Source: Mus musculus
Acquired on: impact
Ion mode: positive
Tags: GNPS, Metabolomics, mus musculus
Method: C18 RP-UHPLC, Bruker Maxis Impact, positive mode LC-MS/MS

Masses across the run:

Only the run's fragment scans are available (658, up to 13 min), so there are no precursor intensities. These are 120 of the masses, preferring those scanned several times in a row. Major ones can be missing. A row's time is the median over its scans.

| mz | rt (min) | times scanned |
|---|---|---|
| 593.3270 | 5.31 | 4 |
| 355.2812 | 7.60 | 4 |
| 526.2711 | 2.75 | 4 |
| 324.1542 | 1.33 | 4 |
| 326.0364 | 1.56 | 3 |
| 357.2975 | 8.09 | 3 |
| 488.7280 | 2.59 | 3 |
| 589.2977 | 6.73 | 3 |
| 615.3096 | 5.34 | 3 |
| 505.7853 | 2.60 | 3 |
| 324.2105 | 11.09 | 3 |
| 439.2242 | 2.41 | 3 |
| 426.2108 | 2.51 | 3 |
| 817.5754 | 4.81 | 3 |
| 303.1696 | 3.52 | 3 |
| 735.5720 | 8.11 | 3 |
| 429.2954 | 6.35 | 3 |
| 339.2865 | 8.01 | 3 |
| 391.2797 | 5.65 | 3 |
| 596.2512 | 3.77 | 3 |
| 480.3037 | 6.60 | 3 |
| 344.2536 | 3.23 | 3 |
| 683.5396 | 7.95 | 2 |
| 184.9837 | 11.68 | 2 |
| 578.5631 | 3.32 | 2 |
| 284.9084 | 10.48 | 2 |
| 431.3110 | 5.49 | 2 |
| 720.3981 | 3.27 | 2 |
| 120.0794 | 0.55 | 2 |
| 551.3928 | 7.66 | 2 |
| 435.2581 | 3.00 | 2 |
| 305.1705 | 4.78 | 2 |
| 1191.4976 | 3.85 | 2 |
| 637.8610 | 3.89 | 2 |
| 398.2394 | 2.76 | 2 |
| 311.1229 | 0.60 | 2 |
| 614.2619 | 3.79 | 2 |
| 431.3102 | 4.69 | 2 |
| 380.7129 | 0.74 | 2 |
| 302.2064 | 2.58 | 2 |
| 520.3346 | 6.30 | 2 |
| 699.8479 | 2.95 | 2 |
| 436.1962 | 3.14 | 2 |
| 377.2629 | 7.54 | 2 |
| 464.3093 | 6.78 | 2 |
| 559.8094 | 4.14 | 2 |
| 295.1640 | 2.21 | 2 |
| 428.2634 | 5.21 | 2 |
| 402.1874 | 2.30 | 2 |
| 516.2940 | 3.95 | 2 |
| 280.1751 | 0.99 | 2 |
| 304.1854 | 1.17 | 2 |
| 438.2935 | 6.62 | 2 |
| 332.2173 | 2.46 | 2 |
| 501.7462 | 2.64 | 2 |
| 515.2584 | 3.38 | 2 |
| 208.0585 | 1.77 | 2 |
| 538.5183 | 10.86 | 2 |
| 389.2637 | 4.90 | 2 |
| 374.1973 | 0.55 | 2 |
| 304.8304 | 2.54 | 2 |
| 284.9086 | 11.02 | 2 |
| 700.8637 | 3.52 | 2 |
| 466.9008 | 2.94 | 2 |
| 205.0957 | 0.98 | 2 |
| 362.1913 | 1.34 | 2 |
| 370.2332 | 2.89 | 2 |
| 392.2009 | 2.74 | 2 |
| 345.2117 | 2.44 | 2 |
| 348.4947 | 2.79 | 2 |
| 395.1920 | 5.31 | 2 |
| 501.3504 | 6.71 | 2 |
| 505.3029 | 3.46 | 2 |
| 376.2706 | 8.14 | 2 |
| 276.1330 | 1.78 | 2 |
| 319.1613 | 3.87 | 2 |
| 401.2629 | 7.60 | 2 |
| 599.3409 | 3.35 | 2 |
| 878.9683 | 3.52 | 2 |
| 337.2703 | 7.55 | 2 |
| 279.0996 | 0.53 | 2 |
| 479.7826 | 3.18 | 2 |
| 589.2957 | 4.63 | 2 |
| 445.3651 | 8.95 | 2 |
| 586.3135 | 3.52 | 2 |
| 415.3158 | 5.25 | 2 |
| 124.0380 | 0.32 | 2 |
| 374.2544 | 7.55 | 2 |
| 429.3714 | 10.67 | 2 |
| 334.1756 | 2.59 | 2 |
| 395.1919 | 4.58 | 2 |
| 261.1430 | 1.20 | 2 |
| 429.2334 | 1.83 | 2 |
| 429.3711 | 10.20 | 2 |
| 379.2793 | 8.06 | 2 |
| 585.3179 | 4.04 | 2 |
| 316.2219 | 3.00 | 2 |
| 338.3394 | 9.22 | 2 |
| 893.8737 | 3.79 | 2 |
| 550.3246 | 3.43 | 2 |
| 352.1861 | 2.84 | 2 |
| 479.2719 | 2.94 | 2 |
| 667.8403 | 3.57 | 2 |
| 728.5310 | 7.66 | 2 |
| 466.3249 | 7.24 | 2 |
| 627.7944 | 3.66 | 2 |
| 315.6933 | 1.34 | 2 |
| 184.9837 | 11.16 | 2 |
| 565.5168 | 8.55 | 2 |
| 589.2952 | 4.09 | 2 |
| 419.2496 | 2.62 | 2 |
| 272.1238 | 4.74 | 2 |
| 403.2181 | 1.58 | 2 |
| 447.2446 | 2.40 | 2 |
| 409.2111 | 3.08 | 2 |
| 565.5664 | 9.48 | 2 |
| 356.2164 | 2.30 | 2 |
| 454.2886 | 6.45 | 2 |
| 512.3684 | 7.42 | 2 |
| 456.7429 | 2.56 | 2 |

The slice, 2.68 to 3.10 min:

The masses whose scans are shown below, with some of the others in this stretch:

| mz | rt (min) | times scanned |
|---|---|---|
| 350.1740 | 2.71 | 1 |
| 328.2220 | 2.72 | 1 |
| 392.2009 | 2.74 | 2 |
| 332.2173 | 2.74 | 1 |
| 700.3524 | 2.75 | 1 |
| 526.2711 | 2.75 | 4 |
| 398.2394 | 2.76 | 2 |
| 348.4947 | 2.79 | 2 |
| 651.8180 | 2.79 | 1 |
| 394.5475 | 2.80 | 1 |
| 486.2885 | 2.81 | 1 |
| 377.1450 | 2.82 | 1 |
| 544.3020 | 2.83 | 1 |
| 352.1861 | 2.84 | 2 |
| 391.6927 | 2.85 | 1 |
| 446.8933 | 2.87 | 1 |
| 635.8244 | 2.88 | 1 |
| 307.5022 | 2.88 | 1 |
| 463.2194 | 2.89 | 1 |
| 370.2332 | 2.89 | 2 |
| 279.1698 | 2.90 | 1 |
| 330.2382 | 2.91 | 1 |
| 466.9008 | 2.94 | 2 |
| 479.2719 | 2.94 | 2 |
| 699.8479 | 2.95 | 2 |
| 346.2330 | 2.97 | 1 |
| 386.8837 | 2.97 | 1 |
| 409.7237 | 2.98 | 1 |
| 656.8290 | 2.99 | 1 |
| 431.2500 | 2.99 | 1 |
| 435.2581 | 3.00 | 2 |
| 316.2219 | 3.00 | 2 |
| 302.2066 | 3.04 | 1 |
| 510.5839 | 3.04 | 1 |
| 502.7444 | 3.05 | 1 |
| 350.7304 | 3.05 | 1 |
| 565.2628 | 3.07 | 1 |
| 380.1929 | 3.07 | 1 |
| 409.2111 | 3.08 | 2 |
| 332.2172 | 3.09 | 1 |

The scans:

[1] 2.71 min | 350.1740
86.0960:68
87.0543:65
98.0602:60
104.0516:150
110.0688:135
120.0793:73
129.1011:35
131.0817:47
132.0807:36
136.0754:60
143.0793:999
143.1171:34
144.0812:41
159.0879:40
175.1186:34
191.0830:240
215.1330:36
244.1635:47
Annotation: Tentatively Ser-Met-Leu, CSCCC(NC(=O)C(N)CO)C(=O)NC(CC(C)C)C(=O)O or a related isomer (C14H27N3O5S, [M+H]+). Confidence 0.51. Class: Carboxylic acids and derivatives.
Assigned peaks:
m/z 86.0960 C5H12N+
m/z 87.0543 C3H7N2O+
m/z 98.0602 C5H8NO+
m/z 104.0516 C4H10NS+
m/z 110.0688 C5H8N3+
m/z 120.0793 C8H10N+
m/z 131.0817 C5H11N2O2+
m/z 136.0754 C8H10NO+
m/z 143.0793 C6H11N2O2+
m/z 191.0830 C7H15N2O2S+ (C7H13NO3 lost)
m/z 244.1635 C11H22N3O3+ (C3H6O2S lost)
Candidates for C14H27N3O5S [M+H]+, with the chance of each:
0.10 Ser-Met-Leu, CSCCC(NC(=O)C(N)CO)C(=O)NC(CC(C)C)C(=O)O
0.05 Ser-Met-Ile, CCC(C)C(NC(=O)C(CCSC)NC(=O)C(N)CO)C(=O)O
0.85 other

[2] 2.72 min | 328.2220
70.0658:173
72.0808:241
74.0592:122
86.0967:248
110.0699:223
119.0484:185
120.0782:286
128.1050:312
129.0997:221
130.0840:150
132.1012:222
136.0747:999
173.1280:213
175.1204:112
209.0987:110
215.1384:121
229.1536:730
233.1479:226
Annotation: C16H30N3O4+; most likely C16H29N3O4 as [M+H]+. No structure assigned. Confidence 0.94.
Assigned peaks:
m/z 70.0658 C4H8N+
m/z 72.0808 C4H10N+
m/z 74.0592 C3H8NO+
m/z 86.0967 C5H12N+
m/z 110.0699 C5H8N3+
m/z 119.0484 C8H7O+
m/z 120.0782 C8H10N+
m/z 128.1050 C7H14NO+
m/z 129.0997 C6H13N2O+ (C10H17NO3 lost)
m/z 130.0840 C6H12NO2+ (C10H18N2O2 lost)
m/z 132.1012 C6H14NO2+ (C10H16N2O2 lost)
m/z 136.0747 C8H10NO+ (C8H20N2O3 lost)
m/z 173.1280 C8H17N2O2+ (C8H13NO2 lost)
m/z 175.1204 C11H15N2+
m/z 215.1384 C10H19N2O3+ (C6H11NO lost)
m/z 229.1536 C11H21N2O3+ (C5H9NO lost)
m/z 233.1479 C10H21N2O4+ (C6H9N lost)
Candidates for C16H29N3O4 [M+H]+, with the chance of each:
0.15 Diprotin B, CC(C)CC(NC(=O)C1CCCN1C(=O)C(N)C(C)C)C(=O)O
0.11 CCC(C)C(NC(=O)C1CCCN1C(=O)C(N)C(C)C)C(=O)O
0.74 other

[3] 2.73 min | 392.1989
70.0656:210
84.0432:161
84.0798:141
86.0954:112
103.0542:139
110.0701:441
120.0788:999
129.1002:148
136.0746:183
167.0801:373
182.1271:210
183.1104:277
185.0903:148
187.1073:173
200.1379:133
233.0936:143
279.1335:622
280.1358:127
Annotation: Fragments with one fitting formula: 86.0954 C5H12N+, 84.0798 C5H10N+, 70.0656 C4H8N+. Formula: undetermined. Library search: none.

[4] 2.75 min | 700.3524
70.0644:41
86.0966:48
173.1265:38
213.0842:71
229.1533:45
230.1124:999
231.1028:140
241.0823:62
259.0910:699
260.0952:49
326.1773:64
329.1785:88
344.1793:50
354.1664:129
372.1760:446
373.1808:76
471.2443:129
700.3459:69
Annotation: Tentatively CCC(C)C(NC(=O)C(CCC(=O)O)NC(=O)C(N)CCC(=O)O)C(=O)NC(C(=O)N1CCCC1C(=O)NC(CC(N)=O)C(=O)O)C(C)C or a related isomer (C30H49N7O12, [M+H]+). Confidence 0.52.
Assigned peaks:
m/z 70.0644 C4H8N+
m/z 86.0966 C5H12N+
m/z 229.1533 C11H21N2O3+
m/z 700.3459 precursor
Candidates for C30H49N7O12 [M+H]+, with the chance of each:
0.33 CCC(C)C(NC(=O)C(CCC(=O)O)NC(=O)C(N)CCC(=O)O)C(=O)NC(C(=O)N1CCCC1C(=O)NC(CC(N)=O)C(=O)O)C(C)C
0.67 other

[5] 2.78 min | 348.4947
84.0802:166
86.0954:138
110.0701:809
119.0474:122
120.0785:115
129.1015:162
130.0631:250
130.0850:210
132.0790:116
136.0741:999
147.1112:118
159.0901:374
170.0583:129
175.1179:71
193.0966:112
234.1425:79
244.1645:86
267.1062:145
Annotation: Fragments with one fitting formula: 86.0954 C5H12N+, 84.0802 C5H10N+. Formula: undetermined. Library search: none.

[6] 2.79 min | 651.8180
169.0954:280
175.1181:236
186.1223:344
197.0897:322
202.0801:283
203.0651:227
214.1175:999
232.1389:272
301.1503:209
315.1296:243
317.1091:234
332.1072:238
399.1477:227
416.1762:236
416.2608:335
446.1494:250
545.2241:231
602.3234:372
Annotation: Formula: undetermined. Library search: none.

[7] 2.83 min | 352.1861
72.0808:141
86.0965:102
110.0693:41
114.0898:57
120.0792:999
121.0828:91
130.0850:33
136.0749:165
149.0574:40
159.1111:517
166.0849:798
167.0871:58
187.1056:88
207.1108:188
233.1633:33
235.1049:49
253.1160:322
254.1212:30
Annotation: Tentatively Val-Ser-Phe, CC(C)C(N)C(=O)NC(CO)C(=O)NC(Cc1ccccc1)C(=O)O or a related isomer (C17H25N3O5, [M+H]+). Confidence 0.60. Class: Polypeptides.
Assigned peaks:
m/z 72.0808 C4H10N+
m/z 86.0965 C5H12N+
m/z 110.0693 C5H8N3+
m/z 114.0898 C6H12NO+
m/z 120.0792 C8H10N+
m/z 136.0749 C8H10NO+
m/z 159.1111 C7H15N2O2+ (C10H11NO3 lost)
m/z 166.0849 C9H12NO2+ (C8H14N2O3 lost)
m/z 187.1056 C8H15N2O3+ (C9H11NO2 lost)
m/z 207.1108 C11H15N2O2+ (C6H11NO3 lost)
m/z 235.1049 C12H15N2O3+ (C5H11NO2 lost)
m/z 253.1160 C12H17N2O4+ (C5H9NO lost)

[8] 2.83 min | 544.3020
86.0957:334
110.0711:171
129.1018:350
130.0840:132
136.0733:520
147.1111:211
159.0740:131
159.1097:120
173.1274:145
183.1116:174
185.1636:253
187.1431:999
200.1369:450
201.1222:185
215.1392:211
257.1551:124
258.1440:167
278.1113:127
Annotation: Fragments with one fitting formula: 86.0957 C5H12N+. Formula: undetermined. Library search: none.

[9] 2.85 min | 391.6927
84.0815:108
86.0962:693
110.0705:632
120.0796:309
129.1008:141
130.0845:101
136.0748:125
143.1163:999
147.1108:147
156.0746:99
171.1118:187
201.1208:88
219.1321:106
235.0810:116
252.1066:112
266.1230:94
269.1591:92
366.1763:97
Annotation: Fragments with one fitting formula: 86.0962 C5H12N+, 84.0815 C5H10N+. Formula: undetermined. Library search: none.

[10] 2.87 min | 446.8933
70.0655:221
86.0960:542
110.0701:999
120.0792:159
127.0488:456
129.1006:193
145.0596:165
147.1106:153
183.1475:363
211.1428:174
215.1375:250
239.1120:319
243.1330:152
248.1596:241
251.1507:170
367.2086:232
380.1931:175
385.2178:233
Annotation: Fragments with one fitting formula: 86.0960 C5H12N+, 70.0655 C4H8N+. Formula: undetermined. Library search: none.

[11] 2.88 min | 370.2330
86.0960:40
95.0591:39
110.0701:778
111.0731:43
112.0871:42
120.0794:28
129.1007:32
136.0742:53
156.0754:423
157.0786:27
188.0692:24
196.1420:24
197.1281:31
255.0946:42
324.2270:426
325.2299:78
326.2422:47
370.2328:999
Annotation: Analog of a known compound (CCCCCCCCCCCC(=O)NC(Cc1c[nH]cn1)C(=O)O); mass difference +31.9898, +O2. Formula C18H31N3O5, [M+H]+. The scaffold is a hypothesis.
Assigned peaks:
m/z 95.0591 C5H7N2+
m/z 110.0701 C5H8N3+
m/z 156.0754 C6H10N3O2+
m/z 188.0692 C11H10NO2+
m/z 324.2270 C17H30N3O3+ (CH2O2 lost)
m/z 370.2328 precursor

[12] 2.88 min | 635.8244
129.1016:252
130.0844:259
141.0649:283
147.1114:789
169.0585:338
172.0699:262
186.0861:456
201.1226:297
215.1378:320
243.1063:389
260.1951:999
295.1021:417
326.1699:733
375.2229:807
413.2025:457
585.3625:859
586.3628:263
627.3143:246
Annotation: Formula: undetermined. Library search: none.

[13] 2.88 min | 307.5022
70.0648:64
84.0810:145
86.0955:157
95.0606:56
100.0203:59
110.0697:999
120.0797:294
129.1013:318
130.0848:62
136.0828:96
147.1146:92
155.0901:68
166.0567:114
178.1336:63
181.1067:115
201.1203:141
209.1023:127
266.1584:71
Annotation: Fragments with one fitting formula: 95.0606 C5H7N2+, 86.0955 C5H12N+, 84.0810 C5H10N+, 70.0648 C4H8N+. Formula: undetermined. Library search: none.

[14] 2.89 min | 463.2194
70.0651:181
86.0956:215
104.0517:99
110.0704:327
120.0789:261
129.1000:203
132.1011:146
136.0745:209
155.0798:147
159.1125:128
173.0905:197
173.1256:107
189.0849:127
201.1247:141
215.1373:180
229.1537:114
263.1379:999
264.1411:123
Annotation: Ion formula probably C22H31N4O7+. Confidence 0.72.
Assigned peaks:
m/z 70.0651 C4H8N+
m/z 86.0956 C5H12N+
m/z 110.0704 C5H8N3+
m/z 120.0789 C8H10N+
m/z 129.1000 C6H13N2O+
m/z 132.1011 C6H14NO2+
m/z 136.0745 C8H10NO+
m/z 155.0798 C7H11N2O2+
m/z 159.1125 C7H15N2O2+
m/z 173.0905 C7H13N2O3+
m/z 173.1256 C8H17N2O2+
m/z 189.0849 C7H13N2O4+
m/z 201.1247 C14H17O+
m/z 215.1373 C10H19N2O3+
m/z 229.1537 C11H21N2O3+
Candidates for C22H30N4O7 [M+H]+, with the chance of each:
0.15 CC(NC(=O)C(N)CCC(=O)O)C(=O)N1CCCC1C(=O)NC(Cc1ccccc1)C(=O)O (in silico)
0.03 CC(N)C(=O)NC(CCC(=O)O)C(=O)N1CCCC1C(=O)NC(Cc1ccccc1)C(=O)O (in silico)
0.82 other

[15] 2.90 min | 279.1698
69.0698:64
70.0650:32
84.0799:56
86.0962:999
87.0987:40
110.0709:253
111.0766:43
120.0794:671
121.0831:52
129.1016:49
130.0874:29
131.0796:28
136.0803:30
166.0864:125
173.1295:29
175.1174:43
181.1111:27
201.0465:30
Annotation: Neutral formula C15H22N2O3 ([M+H]+); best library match H-Leu-Phe-OH, SMILES CC(C)CC(N)C(=O)NC(Cc1ccccc1)C(=O)O. A positional isomer or stereoisomer could give the same spectrum. Belongs to Organic acids and derivatives > Carboxylic acids and derivatives.
Assigned peaks:
m/z 69.0698 C5H9+
m/z 70.0650 C4H8N+
m/z 84.0799 C5H10N+ (C10H13NO3 lost)
m/z 86.0962 C5H12N+ (C10H11NO3 lost)
m/z 120.0794 C8H10N+ (C7H13NO3 lost)
m/z 129.1016 C6H13N2O+ (C9H10O2 lost)

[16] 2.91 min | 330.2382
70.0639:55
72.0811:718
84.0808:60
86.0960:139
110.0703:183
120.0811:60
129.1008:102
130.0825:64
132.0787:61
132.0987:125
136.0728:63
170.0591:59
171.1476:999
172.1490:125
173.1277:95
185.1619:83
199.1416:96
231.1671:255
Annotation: C16H32N3O4+; most likely C16H31N3O4 as [M+H]+. No structure assigned. Confidence 0.90.
Assigned peaks:
m/z 70.0639 C4H8N+
m/z 72.0811 C4H10N+
m/z 84.0808 C5H10N+
m/z 86.0960 C5H12N+
m/z 110.0703 C5H8N3+
m/z 120.0811 C8H10N+
m/z 129.1008 C6H13N2O+
m/z 132.0787 C9H10N+
m/z 136.0728 C8H10NO+
m/z 170.0591 C11H8NO+
m/z 171.1476 C9H19N2O+ (C7H13NO3 lost)
m/z 173.1277 C8H17N2O2+ (C8H15NO2 lost)
m/z 185.1619 C10H21N2O+ (C6H11NO3 lost)
m/z 199.1416 C10H19N2O2+ (C6H13NO2 lost)
m/z 231.1671 C11H23N2O3+ (C5H9NO lost)
Candidates for C16H31N3O4 [M+H]+, with the chance of each:
0.29 Val-Val-Leu, CC(C)CC(NC(=O)C(NC(=O)C(N)C(C)C)C(C)C)C(=O)O
0.18 Val-Val-Ile, CCC(C)C(NC(=O)C(NC(=O)C(N)C(C)C)C(C)C)C(=O)O
0.53 other

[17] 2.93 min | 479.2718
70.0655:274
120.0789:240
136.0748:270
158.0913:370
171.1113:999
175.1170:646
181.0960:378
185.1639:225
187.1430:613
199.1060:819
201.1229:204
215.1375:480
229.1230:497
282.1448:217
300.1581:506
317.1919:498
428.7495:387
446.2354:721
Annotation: Fragments with one fitting formula: 70.0655 C4H8N+. Candidate ion formulas, none certain: C25H39N2O7+ 0.09. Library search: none.

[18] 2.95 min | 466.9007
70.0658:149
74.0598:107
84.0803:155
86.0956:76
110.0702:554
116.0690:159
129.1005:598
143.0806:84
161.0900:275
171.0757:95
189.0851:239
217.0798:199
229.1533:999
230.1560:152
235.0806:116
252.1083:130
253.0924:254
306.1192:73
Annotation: Fragments with one fitting formula: 116.0690 C5H10NO2+, 86.0956 C5H12N+, 84.0803 C5H10N+, 74.0598 C3H8NO+, 70.0658 C4H8N+. Formula: undetermined. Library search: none.

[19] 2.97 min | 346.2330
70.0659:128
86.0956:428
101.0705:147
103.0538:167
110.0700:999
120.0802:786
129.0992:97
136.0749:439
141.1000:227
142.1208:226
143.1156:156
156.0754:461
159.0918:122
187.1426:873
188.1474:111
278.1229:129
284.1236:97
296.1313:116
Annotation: C16H32N3O5+; most likely C16H31N3O5 as [M+H]+. No structure assigned. A better scan would help confirm this. Confidence 0.90.
Assigned peaks:
m/z 70.0659 C4H8N+
m/z 86.0956 C5H12N+
m/z 101.0705 C4H9N2O+
m/z 103.0538 C8H7+
m/z 110.0700 C5H8N3+
m/z 120.0802 C8H10N+
m/z 136.0749 C8H10NO+
m/z 141.1000 C7H13N2O+
m/z 142.1208 C8H16NO+
m/z 143.1156 C7H15N2O+
m/z 156.0754 C6H10N3O2+ (C10H22O3 lost)
m/z 159.0918 C10H11N2+
m/z 187.1426 C9H19N2O2+ (C7H13NO3 lost)

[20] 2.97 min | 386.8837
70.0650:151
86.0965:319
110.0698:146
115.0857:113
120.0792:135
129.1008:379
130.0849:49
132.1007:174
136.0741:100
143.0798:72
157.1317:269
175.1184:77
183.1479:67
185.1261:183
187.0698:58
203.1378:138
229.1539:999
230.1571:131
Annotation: Fragments with one fitting formula: 115.0857 C5H11N2O+, 86.0965 C5H12N+, 70.0650 C4H8N+. Formula: undetermined. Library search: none.

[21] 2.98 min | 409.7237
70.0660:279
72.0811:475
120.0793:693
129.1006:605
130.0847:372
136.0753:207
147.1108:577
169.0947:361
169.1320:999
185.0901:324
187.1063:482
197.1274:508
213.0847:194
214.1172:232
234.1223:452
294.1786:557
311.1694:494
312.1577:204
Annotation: Fragments with one fitting formula: 72.0811 C4H10N+, 70.0660 C4H8N+. Formula: undetermined. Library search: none.

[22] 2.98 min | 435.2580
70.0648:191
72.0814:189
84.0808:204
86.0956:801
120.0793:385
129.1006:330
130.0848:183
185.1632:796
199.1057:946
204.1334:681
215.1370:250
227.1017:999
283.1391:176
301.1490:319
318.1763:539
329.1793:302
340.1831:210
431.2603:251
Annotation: Fragments with one fitting formula: 86.0956 C5H12N+, 84.0808 C5H10N+, 72.0814 C4H10N+, 70.0648 C4H8N+. Formula: undetermined. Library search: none.

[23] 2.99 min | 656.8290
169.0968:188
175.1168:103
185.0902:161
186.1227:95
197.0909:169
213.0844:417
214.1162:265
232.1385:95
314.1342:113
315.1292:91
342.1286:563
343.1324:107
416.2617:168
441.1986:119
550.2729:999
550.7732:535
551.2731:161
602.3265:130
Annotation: Formula: undetermined. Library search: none.

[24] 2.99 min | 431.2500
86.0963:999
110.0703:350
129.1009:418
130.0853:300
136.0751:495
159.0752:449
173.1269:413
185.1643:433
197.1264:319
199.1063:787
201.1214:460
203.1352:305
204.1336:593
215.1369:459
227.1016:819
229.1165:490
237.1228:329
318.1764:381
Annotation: C19H35N4O7+; most likely C19H34N4O7 as [M+H]+. No structure assigned. Confidence 0.82.
Assigned peaks:
m/z 86.0963 C5H12N+
m/z 110.0703 C5H8N3+
m/z 129.1009 C6H13N2O+
m/z 130.0853 C6H12NO2+
m/z 136.0751 C8H10NO+
m/z 159.0752 C6H11N2O3+
m/z 173.1269 C8H17N2O2+
m/z 185.1643 C10H21N2O+
m/z 197.1264 C10H17N2O2+
m/z 199.1063 C9H15N2O3+
m/z 201.1214 C9H17N2O3+
m/z 203.1352 C9H19N2O3+
m/z 215.1369 C10H19N2O3+
m/z 227.1016 C10H15N2O4+
m/z 229.1165 C10H17N2O4+
m/z 318.1764 C17H24N3O3+

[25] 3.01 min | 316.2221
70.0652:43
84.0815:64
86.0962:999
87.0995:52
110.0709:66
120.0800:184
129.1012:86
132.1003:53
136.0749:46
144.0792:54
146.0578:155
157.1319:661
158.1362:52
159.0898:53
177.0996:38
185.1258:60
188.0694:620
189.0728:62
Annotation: C15H30N3O4+; most likely C15H29N3O4 as [M+H]+. No structure assigned. Confidence 0.95.
Assigned peaks:
m/z 70.0652 C4H8N+
m/z 84.0815 C5H10N+
m/z 86.0962 C5H12N+
m/z 110.0709 C5H8N3+
m/z 120.0800 C8H10N+
m/z 129.1012 C6H13N2O+ (C9H17NO3 lost)
m/z 132.1003 C6H14NO2+ (C9H16N2O2 lost)
m/z 136.0749 C8H10NO+
m/z 144.0792 C10H10N+
m/z 146.0578 C9H8NO+
m/z 157.1319 C8H17N2O+ (C7H13NO3 lost)
m/z 159.0898 C10H11N2+
m/z 185.1258 C9H17N2O2+ (C6H13NO2 lost)
Candidates for C15H29N3O4 [M+H]+, with the chance of each:
0.13 Leu-Ala-Leu, CC(C)CC(N)C(=O)NC(C)C(=O)NC(CC(C)C)C(=O)O
0.04 Leu-Ala-Ile, CCC(C)C(NC(=O)C(C)NC(=O)C(N)CC(C)C)C(=O)O
0.04 Ile-Ala-Leu, CCC(C)C(N)C(=O)NC(C)C(=O)NC(CC(C)C)C(=O)O
0.03 Ile-Ala-Ile, CCC(C)C(N)C(=O)NC(C)C(=O)NC(C(=O)O)C(C)CC
0.76 other

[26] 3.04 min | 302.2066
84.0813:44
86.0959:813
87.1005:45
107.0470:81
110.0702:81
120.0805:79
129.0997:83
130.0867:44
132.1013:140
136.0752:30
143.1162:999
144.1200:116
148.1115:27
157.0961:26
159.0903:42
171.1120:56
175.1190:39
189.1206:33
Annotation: C14H28N3O4+; most likely C14H27N3O4 as [M+H]+. No structure assigned. Confidence 0.96.
Assigned peaks:
m/z 84.0813 C5H10N+
m/z 86.0959 C5H12N+
m/z 110.0702 C5H8N3+ (C9H20O4 lost)
m/z 120.0805 C8H10N+
m/z 129.0997 C6H13N2O+ (C8H15NO3 lost)
m/z 132.1013 C6H14NO2+ (C8H14N2O2 lost)
m/z 143.1162 C7H15N2O+ (C7H13NO3 lost)
m/z 159.0903 C10H11N2+
m/z 171.1120 C8H15N2O2+ (C6H13NO2 lost)
Candidates for C14H27N3O4 [M+H]+, with the chance of each:
0.17 Gly-Ile-Ile, CCC(C)C(NC(=O)C(NC(=O)CN)C(C)CC)C(=O)O
0.05 Gly-Leu-Ile, CCC(C)C(NC(=O)C(CC(C)C)NC(=O)CN)C(=O)O
0.04 Gly-Ile-Leu, CCC(C)C(NC(=O)CN)C(=O)NC(CC(C)C)C(=O)O
0.74 other

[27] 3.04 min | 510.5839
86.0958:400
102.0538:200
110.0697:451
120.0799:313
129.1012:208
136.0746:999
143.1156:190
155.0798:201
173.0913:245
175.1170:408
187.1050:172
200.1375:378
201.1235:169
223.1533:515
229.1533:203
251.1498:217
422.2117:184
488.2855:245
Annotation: Fragments with one fitting formula: 120.0799 C8H10N+, 102.0538 C4H8NO2+, 86.0958 C5H12N+. Formula: undetermined. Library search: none.

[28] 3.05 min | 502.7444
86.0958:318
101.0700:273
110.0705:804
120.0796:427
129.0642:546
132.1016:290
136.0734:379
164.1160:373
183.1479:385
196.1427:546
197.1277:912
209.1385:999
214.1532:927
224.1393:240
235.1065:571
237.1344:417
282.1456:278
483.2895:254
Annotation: Fragments with one fitting formula: 101.0700 C4H9N2O+, 86.0958 C5H12N+. Formula: undetermined. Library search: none.

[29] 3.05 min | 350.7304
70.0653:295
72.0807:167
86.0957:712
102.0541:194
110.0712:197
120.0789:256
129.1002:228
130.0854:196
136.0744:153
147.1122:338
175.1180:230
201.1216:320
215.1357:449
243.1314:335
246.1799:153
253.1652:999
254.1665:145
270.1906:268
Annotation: Fragments with one fitting formula: 102.0541 C4H8NO2+, 86.0957 C5H12N+, 72.0807 C4H10N+, 70.0653 C4H8N+. Formula: undetermined. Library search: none.

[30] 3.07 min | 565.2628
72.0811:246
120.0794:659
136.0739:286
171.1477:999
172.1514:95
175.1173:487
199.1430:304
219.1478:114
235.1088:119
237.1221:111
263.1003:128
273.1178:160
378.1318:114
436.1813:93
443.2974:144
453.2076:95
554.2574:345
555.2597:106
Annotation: Ion formula probably C28H38N4NaO7+. Another ion of the same compound would help confirm this. Confidence 0.54.
Assigned peaks:
m/z 72.0811 C4H10N+
m/z 120.0794 C8H10N+
m/z 136.0739 C8H10NO+
m/z 171.1477 C9H19N2O+
m/z 219.1478 C13H19N2O+
m/z 378.1318 C22H20NO5+

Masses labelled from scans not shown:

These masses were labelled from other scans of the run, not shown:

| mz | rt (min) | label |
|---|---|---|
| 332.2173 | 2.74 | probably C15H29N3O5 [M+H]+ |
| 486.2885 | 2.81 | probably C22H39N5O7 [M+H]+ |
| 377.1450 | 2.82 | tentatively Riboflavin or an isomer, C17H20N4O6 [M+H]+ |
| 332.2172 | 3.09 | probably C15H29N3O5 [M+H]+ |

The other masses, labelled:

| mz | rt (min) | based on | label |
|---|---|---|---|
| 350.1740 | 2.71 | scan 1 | tentatively Ser-Met-Leu or an isomer, C14H27N3O5S [M+H]+ |
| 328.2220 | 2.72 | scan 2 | probably C16H29N3O4 [M+H]+ |
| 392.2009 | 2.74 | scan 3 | unlabelled |
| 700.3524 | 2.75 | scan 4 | tentatively CCC(C)C(NC(=O)C(CCC(=O)O)NC(=O)C(N)CCC(=O)O)C(=O)NC(C(=O)N1CCCC1C(=O)NC(CC(N)=O)C(=O)O)C(C)C or an isomer, C30H49N7O12 [M+H]+ |
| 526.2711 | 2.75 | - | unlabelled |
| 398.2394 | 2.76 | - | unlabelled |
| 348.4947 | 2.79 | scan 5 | unlabelled |
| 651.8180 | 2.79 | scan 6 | unlabelled |
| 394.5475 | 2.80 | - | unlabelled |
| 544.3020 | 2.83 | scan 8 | unlabelled |
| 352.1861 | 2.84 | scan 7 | tentatively Val-Ser-Phe or an isomer, C17H25N3O5 [M+H]+ |
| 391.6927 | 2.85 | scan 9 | unlabelled |
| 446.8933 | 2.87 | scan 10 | unlabelled |
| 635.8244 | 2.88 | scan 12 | unlabelled |
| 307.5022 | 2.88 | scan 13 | unlabelled |
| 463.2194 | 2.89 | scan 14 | tentatively C22H31N4O7+ |
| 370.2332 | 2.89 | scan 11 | probably C18H31N3O5 [M+H]+ |
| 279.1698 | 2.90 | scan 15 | putatively H-Leu-Phe-OH or an isomer, C15H22N2O3 [M+H]+ |
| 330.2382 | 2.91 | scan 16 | probably C16H31N3O4 [M+H]+ |
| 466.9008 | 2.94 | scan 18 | unlabelled |
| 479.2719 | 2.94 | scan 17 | unlabelled |
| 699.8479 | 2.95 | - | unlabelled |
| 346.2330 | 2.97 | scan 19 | probably C16H31N3O5 [M+H]+ |
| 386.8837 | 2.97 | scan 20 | unlabelled |
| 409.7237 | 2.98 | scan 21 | unlabelled |
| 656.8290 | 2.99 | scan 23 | unlabelled |
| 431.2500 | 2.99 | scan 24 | probably C19H34N4O7 [M+H]+ |
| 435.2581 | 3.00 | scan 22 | unlabelled |
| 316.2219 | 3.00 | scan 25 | probably C15H29N3O4 [M+H]+ |
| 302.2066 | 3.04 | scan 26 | probably C14H27N3O4 [M+H]+ |
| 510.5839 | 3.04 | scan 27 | unlabelled |
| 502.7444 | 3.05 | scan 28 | unlabelled |
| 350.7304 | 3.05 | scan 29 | unlabelled |
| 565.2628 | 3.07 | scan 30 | tentatively C28H38N4NaO7+ |
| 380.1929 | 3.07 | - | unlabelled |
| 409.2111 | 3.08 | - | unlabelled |